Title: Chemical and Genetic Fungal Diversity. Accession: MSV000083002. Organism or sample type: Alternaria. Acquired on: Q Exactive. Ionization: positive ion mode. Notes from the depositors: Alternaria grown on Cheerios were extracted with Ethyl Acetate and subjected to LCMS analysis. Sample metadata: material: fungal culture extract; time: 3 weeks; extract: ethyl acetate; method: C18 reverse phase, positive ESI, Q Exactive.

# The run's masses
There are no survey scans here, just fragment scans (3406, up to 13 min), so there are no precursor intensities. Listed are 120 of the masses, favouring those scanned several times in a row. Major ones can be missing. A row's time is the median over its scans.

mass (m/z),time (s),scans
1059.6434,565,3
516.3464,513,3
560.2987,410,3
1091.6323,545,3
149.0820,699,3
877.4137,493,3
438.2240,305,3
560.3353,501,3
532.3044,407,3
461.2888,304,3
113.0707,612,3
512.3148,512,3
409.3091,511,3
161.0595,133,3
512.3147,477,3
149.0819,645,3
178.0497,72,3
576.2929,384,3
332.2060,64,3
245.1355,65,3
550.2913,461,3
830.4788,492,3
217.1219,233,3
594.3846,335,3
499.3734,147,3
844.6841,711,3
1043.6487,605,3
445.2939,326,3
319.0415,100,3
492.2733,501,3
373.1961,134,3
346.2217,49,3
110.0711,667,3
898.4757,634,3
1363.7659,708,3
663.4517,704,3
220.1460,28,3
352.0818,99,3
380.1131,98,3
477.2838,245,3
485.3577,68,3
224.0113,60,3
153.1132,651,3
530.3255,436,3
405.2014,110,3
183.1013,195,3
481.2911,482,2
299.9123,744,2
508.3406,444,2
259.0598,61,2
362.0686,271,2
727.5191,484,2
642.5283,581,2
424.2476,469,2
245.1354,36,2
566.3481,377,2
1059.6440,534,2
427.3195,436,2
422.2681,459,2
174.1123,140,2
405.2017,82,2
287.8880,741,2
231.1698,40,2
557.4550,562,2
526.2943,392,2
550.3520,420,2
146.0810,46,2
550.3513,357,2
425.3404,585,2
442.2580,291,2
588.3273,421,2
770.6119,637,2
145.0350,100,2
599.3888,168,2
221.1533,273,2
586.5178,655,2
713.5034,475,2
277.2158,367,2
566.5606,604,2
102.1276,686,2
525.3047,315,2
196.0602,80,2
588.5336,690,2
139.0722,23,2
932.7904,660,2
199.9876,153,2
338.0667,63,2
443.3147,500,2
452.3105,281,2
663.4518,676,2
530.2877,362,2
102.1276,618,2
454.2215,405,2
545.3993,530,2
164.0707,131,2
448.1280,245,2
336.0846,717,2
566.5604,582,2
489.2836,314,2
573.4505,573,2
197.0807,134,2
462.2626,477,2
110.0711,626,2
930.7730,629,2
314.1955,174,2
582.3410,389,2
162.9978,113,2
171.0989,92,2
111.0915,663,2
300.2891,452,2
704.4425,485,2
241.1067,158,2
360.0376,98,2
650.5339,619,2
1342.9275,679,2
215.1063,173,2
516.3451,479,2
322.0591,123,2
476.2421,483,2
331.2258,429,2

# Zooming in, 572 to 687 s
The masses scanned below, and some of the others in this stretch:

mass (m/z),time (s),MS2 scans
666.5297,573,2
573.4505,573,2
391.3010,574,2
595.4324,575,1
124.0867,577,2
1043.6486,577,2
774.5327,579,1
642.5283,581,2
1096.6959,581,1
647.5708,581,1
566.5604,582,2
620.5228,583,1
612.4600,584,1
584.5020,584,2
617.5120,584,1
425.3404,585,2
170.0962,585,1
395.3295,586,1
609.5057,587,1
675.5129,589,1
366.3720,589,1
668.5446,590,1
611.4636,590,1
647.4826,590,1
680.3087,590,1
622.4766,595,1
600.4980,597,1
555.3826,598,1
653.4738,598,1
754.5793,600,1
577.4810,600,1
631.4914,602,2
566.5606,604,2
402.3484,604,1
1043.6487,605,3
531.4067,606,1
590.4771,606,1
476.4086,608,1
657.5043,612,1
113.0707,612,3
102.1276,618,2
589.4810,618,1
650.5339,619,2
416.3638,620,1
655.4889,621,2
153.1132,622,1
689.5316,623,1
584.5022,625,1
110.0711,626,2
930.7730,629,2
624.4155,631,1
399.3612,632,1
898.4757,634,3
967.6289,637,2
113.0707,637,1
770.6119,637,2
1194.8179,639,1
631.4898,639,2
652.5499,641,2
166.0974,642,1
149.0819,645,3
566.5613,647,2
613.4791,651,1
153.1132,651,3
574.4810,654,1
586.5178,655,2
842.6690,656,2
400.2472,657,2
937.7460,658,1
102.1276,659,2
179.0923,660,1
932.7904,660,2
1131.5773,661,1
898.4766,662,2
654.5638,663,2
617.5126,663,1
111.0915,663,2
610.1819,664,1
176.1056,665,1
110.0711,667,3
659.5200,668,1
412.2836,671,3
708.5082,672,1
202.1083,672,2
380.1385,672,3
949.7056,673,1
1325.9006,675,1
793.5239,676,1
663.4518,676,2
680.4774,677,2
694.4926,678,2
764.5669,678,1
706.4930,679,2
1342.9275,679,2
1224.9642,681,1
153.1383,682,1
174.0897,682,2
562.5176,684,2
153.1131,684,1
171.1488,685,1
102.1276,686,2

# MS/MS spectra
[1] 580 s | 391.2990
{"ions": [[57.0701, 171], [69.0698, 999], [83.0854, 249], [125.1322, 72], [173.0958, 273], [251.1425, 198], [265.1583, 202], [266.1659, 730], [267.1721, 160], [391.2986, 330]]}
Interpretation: Formula candidates: C28H39O+ 0.74. Small ions: 125.1322 C9H17+, 83.0854 C6H11+, 69.0698 C5H9+, 57.0701 C4H9+.

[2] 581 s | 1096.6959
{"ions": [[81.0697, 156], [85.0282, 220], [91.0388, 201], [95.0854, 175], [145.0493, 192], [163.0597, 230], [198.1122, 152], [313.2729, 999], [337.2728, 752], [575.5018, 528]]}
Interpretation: Small ions: 145.0493 C6H9O4+, 95.0854 C7H11+, 91.0388 C3H7O3+, 85.0282 C4H5O2+, 81.0697 C6H9+.

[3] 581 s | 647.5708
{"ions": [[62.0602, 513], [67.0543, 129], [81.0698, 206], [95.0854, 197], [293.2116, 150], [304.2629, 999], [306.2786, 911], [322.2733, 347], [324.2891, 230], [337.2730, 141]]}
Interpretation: Best ion formula, uncertain: C40H75N2O4+. Another ion of the same compound would help confirm this.

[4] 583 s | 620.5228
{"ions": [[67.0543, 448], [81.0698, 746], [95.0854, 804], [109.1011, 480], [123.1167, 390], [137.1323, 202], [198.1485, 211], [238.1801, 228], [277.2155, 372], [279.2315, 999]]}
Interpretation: Best ion formula, uncertain: C38H70NO5+.

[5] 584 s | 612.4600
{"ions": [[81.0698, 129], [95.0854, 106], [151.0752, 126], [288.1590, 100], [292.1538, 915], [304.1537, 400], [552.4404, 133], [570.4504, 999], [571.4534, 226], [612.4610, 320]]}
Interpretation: Formula candidates: C38H62NO5+ 0.74. Mass differences fit C2H2O to 570.4504, C2H4O2 to 552.4404. Small ions: 95.0854 C7H11+, 81.0698 C6H9+.

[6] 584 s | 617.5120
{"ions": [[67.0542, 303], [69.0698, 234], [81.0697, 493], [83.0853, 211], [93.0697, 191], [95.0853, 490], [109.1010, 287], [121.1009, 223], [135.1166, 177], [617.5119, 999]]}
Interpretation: Assigned ions: 109.1010 C8H13+, 95.0853 C7H11+, 83.0853 C6H11+, 81.0697 C6H9+, 69.0698 C5H9+, 67.0542 C5H7+. Best ion formula, uncertain: C39H69O5+.

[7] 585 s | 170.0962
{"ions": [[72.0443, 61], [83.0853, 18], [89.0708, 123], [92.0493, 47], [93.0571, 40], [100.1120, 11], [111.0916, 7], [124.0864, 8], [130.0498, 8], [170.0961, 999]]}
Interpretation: Ion formula C12H12N+; adduct and structure open.

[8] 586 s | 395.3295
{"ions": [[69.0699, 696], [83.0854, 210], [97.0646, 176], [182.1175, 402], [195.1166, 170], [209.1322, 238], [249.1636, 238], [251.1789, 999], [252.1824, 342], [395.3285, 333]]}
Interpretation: Ion formula C28H43O+; adduct and structure open. A better scan would help confirm this.
Possible structures for C28H42O [M+H]+ (probability): CC(C)C(C)C=CC(C)C1CCC2C3C=CC4=CC(=O)CCC4(C)C3CCC12C: 0.26; CC(C)C(C)C=CC(C)C1CCC2C1CCC1C3(C)CCC(=O)C=C3C=CC21C: 0.08; other: 0.66

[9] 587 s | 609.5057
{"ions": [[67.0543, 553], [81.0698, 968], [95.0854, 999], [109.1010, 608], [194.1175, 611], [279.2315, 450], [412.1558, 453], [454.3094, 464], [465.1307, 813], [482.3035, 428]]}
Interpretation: Small ions: 109.1010 C8H13+, 95.0854 C7H11+, 81.0698 C6H9+, 67.0543 C5H7+.

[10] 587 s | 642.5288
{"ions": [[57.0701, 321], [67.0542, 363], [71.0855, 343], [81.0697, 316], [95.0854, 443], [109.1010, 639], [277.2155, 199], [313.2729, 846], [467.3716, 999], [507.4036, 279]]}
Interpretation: Best ion formula, uncertain: C37H72NO7+.

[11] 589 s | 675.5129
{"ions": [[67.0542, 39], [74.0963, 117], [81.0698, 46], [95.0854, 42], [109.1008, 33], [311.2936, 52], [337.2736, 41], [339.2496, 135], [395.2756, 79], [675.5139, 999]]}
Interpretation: Best ion formula, uncertain: C39H72NaO7+.

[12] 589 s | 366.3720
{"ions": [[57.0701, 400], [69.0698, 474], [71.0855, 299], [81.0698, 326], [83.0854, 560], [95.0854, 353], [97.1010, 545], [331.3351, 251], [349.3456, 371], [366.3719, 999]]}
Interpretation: Fragments: 349.3456 C24H45O+, 97.1010 C7H13+, 95.0854 C7H11+, 83.0854 C6H11+, 69.0698 C5H9+, 57.0701 C4H9+. Likely formula C24H47NO ([M+H]+, ion C24H48NO+).

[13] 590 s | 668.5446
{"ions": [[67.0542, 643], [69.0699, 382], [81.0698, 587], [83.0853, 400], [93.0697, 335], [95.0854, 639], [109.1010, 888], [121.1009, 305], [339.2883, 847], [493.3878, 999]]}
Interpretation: Best ion formula, uncertain: C39H74NO7+.

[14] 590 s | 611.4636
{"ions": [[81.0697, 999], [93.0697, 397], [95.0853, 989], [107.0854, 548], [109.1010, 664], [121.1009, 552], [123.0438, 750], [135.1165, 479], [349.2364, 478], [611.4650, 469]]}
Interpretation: Best ion formula, uncertain: C39H63O5+. Another ion of the same compound would help confirm this.

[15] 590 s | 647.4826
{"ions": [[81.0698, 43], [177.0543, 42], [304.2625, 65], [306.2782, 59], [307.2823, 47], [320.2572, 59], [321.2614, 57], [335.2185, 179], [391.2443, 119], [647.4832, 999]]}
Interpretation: Best ion formula, uncertain: C37H68NaO7+.

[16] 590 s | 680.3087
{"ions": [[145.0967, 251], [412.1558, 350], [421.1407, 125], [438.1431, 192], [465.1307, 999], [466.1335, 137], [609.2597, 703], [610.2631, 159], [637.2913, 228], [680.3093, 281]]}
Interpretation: Small ions: 145.0967 C6H13N2O2+.

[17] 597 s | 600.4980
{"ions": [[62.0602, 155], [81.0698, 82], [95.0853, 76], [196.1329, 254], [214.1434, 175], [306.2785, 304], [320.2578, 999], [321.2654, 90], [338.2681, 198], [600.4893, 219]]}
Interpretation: Best ion formula, uncertain: C38H66NO4+. Another ion of the same compound would help confirm this.

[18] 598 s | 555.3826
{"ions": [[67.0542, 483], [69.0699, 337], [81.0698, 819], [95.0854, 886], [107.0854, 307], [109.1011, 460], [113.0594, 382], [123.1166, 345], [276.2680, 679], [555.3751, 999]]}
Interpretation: Formula candidates: C30H55N2O5S+ 0.13. Small ions: 113.0594 C6H9O2+, 109.1011 C8H13+, 95.0854 C7H11+, 81.0698 C6H9+, 67.0542 C5H7+.

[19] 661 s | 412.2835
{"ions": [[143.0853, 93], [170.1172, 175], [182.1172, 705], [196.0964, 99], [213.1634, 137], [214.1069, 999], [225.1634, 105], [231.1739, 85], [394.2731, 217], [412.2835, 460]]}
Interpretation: Fragment formulas: 394.2731 C26H36NO2+, 225.1634 C17H21+, 213.1634 C16H21+, 196.0964 C10H14NO3+, 182.1172 C10H16NO2+, 170.1172 C9H16NO2+. Ion formula C26H38NO3+; adduct and structure open. Likely class: Prenol lipids.

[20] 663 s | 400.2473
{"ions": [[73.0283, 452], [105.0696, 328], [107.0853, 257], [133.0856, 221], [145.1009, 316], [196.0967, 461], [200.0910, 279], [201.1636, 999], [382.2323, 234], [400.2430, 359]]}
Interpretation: Likely formula C24H33NO4 ([M+H]+, ion C24H34NO4+).

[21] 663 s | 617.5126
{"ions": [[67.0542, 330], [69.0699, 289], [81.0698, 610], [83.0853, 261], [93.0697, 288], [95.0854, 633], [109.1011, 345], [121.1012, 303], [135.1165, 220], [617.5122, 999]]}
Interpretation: Fragment formulas: 109.1011 C8H13+, 95.0854 C7H11+, 81.0698 C6H9+. Best ion formula, uncertain: C39H69O5+.

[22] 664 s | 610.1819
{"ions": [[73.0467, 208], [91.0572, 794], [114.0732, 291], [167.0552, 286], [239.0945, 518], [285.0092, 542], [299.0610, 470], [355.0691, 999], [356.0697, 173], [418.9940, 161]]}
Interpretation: Reads as siloxane background ion.

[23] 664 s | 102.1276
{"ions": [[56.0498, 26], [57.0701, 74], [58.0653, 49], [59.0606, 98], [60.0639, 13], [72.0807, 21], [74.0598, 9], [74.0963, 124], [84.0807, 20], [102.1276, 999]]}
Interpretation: [M+H]+ of C6H15N; best candidate, uncertain: Triethylamine, CCN(CC)CC.
Possible structures for C6H15N [M+H]+ (probability): Triethylamine, CCN(CC)CC: 0.61; N,N-dimethylbutylamine, CCCCN(C)C: 0.04; hexylamine, CCCCCCN: 0.03; other: 0.32

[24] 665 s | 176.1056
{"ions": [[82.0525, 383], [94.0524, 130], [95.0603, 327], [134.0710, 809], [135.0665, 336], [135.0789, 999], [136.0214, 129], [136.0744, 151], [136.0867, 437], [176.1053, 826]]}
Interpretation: Small ions: 136.0867 C7H10N3+, 135.0665 C6H7N4+, 134.0710 C7H8N3+.

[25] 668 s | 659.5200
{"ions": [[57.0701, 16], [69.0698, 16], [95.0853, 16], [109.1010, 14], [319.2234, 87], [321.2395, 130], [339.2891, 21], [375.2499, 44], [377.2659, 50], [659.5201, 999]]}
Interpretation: Assigned ions: 377.2659 C21H38NaO4+, 321.2395 C18H34NaO3+, 319.2234 C18H32NaO3+. Likely formula C39H72O6 ([M+Na]+, ion C39H72NaO6+).
Possible structures for C39H72O6 [M+Na]+ (probability): CCCCCCC(O)CC=CCCCCCCCC(=O)OCCCOC(=O)CCCCCCCC=CCC(O)CCCCCC: 0.06; other: 0.94

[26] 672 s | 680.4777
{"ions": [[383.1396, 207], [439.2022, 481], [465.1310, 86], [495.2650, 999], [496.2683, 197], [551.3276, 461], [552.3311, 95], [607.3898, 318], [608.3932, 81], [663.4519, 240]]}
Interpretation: Likely Tris(2,4-di-tert-butylphenyl)phosphate, CC(C)(C)c1ccc(OP(=O)(Oc2ccc(C(C)(C)C)cc2C(C)(C)C)Oc2ccc(C(C)(C)C)cc2C(C)(C)C)c(C(C)(C)C)c1 (C42H63O4P, [M+NH4]+).
Possible structures for C42H63O4P [M+NH4]+ (probability): Tris(2,4-di-tert-butylphenyl)phosphate, CC(C)(C)c1ccc(OP(=O)(Oc2ccc(C(C)(C)C)cc2C(C)(C)C)Oc2ccc(C(C)(C)C)cc2C(C)(C)C)c(C(C)(C)C)c1: 0.86; other: 0.14

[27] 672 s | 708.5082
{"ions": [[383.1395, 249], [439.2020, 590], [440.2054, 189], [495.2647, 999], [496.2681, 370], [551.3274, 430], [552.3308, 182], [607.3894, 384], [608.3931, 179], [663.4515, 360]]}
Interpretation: Mass differences fit C2H7N to 663.4515.

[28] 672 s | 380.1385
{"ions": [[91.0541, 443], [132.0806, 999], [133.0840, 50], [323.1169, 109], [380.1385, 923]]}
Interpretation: Likely Benzomalvin B, CN1C(=O)c2ccccc2-n2c(nc3ccccc3c2=O)C1=Cc1ccccc1 (C24H17N3O2, [M+H]+).
Possible structures for C24H17N3O2 [M+H]+ (probability): Benzomalvin B, CN1C(=O)c2ccccc2-n2c(nc3ccccc3c2=O)C1=Cc1ccccc1: 0.73; other: 0.27

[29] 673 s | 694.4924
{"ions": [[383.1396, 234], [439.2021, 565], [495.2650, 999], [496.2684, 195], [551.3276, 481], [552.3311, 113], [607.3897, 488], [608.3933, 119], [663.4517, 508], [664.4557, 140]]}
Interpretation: Mass differences fit CH5N to 663.4517.

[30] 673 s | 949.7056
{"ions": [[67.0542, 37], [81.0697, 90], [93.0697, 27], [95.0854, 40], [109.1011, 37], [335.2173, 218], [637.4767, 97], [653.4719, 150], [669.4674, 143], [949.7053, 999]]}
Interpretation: Small ions: 109.1011 C8H13+, 95.0854 C7H11+, 93.0697 C7H9+, 81.0697 C6H9+, 67.0542 C5H7+.

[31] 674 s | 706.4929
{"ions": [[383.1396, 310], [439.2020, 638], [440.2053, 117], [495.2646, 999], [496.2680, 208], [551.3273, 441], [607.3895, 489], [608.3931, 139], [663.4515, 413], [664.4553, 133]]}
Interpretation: Formula candidates: C46H64N3O3+ 0.22.

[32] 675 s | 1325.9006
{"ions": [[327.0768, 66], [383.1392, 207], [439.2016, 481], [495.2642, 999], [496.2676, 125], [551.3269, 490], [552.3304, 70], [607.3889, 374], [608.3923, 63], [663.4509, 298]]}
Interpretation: Likely Tris(2,4-di-tert-butylphenyl)phosphate, CC(C)(C)c1ccc(OP(=O)(Oc2ccc(C(C)(C)C)cc2C(C)(C)C)Oc2ccc(C(C)(C)C)cc2C(C)(C)C)c(C(C)(C)C)c1 (C42H63O4P, [2M+H]+). Another ion of the same compound would help confirm this.

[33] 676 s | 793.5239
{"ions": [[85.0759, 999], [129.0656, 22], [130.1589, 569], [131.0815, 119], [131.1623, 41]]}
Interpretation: Small ions: 131.0815 C5H11N2O2+, 130.1589 C8H20N+, 85.0759 C4H9N2+.

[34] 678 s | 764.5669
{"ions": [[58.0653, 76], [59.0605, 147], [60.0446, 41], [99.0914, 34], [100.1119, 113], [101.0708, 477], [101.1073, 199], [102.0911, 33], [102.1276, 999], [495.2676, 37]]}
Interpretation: Small ions: 102.1276 C6H16N+, 101.1073 C5H13N2+, 101.0708 C4H9N2O+, 100.1119 C6H14N+, 59.0605 C2H7N2+.

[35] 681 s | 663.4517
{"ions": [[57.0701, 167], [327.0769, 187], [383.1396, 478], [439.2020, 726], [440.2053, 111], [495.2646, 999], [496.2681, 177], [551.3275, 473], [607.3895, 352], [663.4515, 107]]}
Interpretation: Appears at about the same time as scan 26, and together they fit one molecule, C42H63O4P, as [M+NH4]+ there and [M+H]+ here. Putatively Tris(2,4-di-tert-butylphenyl)phosphate (C42H63O4P, [M+H]+): CC(C)(C)c1ccc(OP(=O)(Oc2ccc(C(C)(C)C)cc2C(C)(C)C)Oc2ccc(C(C)(C)C)cc2C(C)(C)C)c(C(C)(C)C)c1

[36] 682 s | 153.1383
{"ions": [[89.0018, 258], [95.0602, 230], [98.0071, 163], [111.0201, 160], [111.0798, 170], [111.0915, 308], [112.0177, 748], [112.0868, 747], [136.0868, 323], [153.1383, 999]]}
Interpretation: Ion formula C9H17N2+; adduct and structure open. Another ion of the same compound would help confirm this. Some main peaks are unassigned, so the spectrum may be mixed.

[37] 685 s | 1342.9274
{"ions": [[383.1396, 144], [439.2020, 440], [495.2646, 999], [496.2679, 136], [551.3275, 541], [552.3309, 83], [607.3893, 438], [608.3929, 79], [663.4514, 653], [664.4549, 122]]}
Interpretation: Appears at about the same time as scan 32, and the two masses fit one molecule, C42H63O4P, as [2M+H]+ there and [2M+NH4]+ here. So this ion is probably C84H130NO8P2+.

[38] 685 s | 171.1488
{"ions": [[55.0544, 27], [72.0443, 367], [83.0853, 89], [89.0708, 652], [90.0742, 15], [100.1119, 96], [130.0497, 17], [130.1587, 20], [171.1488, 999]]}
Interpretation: Assigned ions: 100.1119 C6H14N+, 89.0708 C3H9N2O+, 83.0853 C6H11+, 72.0443 C3H6NO+. Likely formula C9H18N2O ([M+H]+, ion C9H19N2O+).
Possible structures for C9H18N2O [M+H]+ (probability): 3-Cyclohexyl-1,1-dimethylurea, CN(C)C(=O)NC1CCCCC1: 0.28; other: 0.72

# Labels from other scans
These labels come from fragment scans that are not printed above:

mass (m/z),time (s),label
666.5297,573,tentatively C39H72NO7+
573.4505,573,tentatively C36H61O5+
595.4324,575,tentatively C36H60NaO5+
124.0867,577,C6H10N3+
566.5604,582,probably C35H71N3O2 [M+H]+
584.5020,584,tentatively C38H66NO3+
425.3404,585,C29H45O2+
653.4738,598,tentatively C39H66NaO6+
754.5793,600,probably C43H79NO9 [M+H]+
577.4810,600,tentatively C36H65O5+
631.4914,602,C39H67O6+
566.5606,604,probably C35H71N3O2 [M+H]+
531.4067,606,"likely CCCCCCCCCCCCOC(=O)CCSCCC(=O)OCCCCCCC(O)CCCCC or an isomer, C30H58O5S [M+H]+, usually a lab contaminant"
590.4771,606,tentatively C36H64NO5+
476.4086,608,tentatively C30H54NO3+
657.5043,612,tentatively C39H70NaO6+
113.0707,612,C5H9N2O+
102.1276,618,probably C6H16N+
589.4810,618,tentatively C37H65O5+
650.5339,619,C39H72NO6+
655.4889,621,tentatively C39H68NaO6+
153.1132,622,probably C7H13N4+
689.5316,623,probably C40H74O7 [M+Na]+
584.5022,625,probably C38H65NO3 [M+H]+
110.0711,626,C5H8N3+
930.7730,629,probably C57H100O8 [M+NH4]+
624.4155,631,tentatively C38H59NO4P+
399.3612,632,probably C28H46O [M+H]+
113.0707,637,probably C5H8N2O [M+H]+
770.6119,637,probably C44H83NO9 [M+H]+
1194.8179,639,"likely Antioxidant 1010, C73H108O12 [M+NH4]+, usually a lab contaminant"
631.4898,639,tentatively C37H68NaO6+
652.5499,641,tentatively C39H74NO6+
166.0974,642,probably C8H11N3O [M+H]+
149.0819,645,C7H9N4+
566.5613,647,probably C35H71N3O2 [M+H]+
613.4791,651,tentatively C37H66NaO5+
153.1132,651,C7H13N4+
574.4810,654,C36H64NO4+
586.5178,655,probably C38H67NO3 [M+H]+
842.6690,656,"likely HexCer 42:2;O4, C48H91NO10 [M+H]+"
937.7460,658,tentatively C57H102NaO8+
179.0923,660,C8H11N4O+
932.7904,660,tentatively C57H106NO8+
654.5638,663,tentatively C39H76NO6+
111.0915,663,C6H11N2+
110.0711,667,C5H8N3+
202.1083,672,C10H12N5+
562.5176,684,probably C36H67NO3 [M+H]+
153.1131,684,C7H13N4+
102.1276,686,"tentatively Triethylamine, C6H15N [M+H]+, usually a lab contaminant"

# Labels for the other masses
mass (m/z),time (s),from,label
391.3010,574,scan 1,not assigned
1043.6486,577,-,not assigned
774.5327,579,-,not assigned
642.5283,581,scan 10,tentatively C37H72NO7+
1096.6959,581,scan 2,not assigned
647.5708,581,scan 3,tentatively C40H75N2O4+
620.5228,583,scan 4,tentatively C38H70NO5+
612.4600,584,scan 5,not assigned
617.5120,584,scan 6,tentatively C39H69O5+
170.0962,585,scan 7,probably C12H12N+
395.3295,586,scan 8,probably C28H43O+
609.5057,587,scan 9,not assigned
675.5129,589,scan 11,tentatively C39H72NaO7+
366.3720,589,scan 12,probably C24H47NO [M+H]+
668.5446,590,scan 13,tentatively C39H74NO7+
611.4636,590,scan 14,tentatively C39H63O5+
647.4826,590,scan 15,tentatively C37H68NaO7+
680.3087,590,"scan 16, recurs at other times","not assigned (perhaps background, or a peak's tail)"
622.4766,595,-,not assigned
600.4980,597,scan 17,tentatively C38H66NO4+
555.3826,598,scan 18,not assigned
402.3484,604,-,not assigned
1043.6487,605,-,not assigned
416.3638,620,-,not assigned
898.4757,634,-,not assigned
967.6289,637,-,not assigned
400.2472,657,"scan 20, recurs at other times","probably C24H33NO4 [M+H]+ (perhaps background, or a peak's tail)"
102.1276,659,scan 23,"tentatively Triethylamine, C6H15N [M+H]+, usually a lab contaminant"
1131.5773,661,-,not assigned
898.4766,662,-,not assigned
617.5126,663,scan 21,tentatively C39H69O5+
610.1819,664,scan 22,probably a siloxane background ion
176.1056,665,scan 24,not assigned
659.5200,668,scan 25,probably C39H72O6 [M+Na]+
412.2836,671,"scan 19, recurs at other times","C26H38NO3+ (perhaps background, or a peak's tail)"
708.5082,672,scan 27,not assigned
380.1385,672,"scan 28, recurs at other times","likely Benzomalvin B, C24H17N3O2 [M+H]+ (perhaps background, or a peak's tail)"
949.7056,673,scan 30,not assigned
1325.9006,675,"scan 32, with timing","probably [2M+H]+ of the molecule that gives 663.4518 (putatively Tris(2,4-di-tert-butylphenyl)phosphate), usually a lab contaminant"
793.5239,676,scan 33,not assigned
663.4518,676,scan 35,"putatively Tris(2,4-di-tert-butylphenyl)phosphate, C42H63O4P [M+H]+, usually a lab contaminant"
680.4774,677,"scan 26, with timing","probably [M+NH4]+ of the molecule that gives 663.4518 (putatively Tris(2,4-di-tert-butylphenyl)phosphate), usually a lab contaminant"
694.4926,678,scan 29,not assigned
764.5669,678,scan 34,not assigned
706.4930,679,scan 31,not assigned
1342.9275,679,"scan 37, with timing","probably [2M+NH4]+ of the molecule that gives 663.4518 (putatively Tris(2,4-di-tert-butylphenyl)phosphate), usually a lab contaminant"
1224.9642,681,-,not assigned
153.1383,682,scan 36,probably C9H17N2+ (the spectrum may be mixed)
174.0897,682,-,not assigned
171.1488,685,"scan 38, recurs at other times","probably C9H18N2O [M+H]+ (perhaps background, or a peak's tail)"

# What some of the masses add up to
- At 676 s, 4 masses probably come from one molecule, putatively Tris(2,4-di-tert-butylphenyl)phosphate (C42H63O4P), usually a lab contaminant: 663.4518 [M+H]+, 680.4774 [M+NH4]+, 1325.9006 [2M+H]+ and 1342.9275 [2M+NH4]+.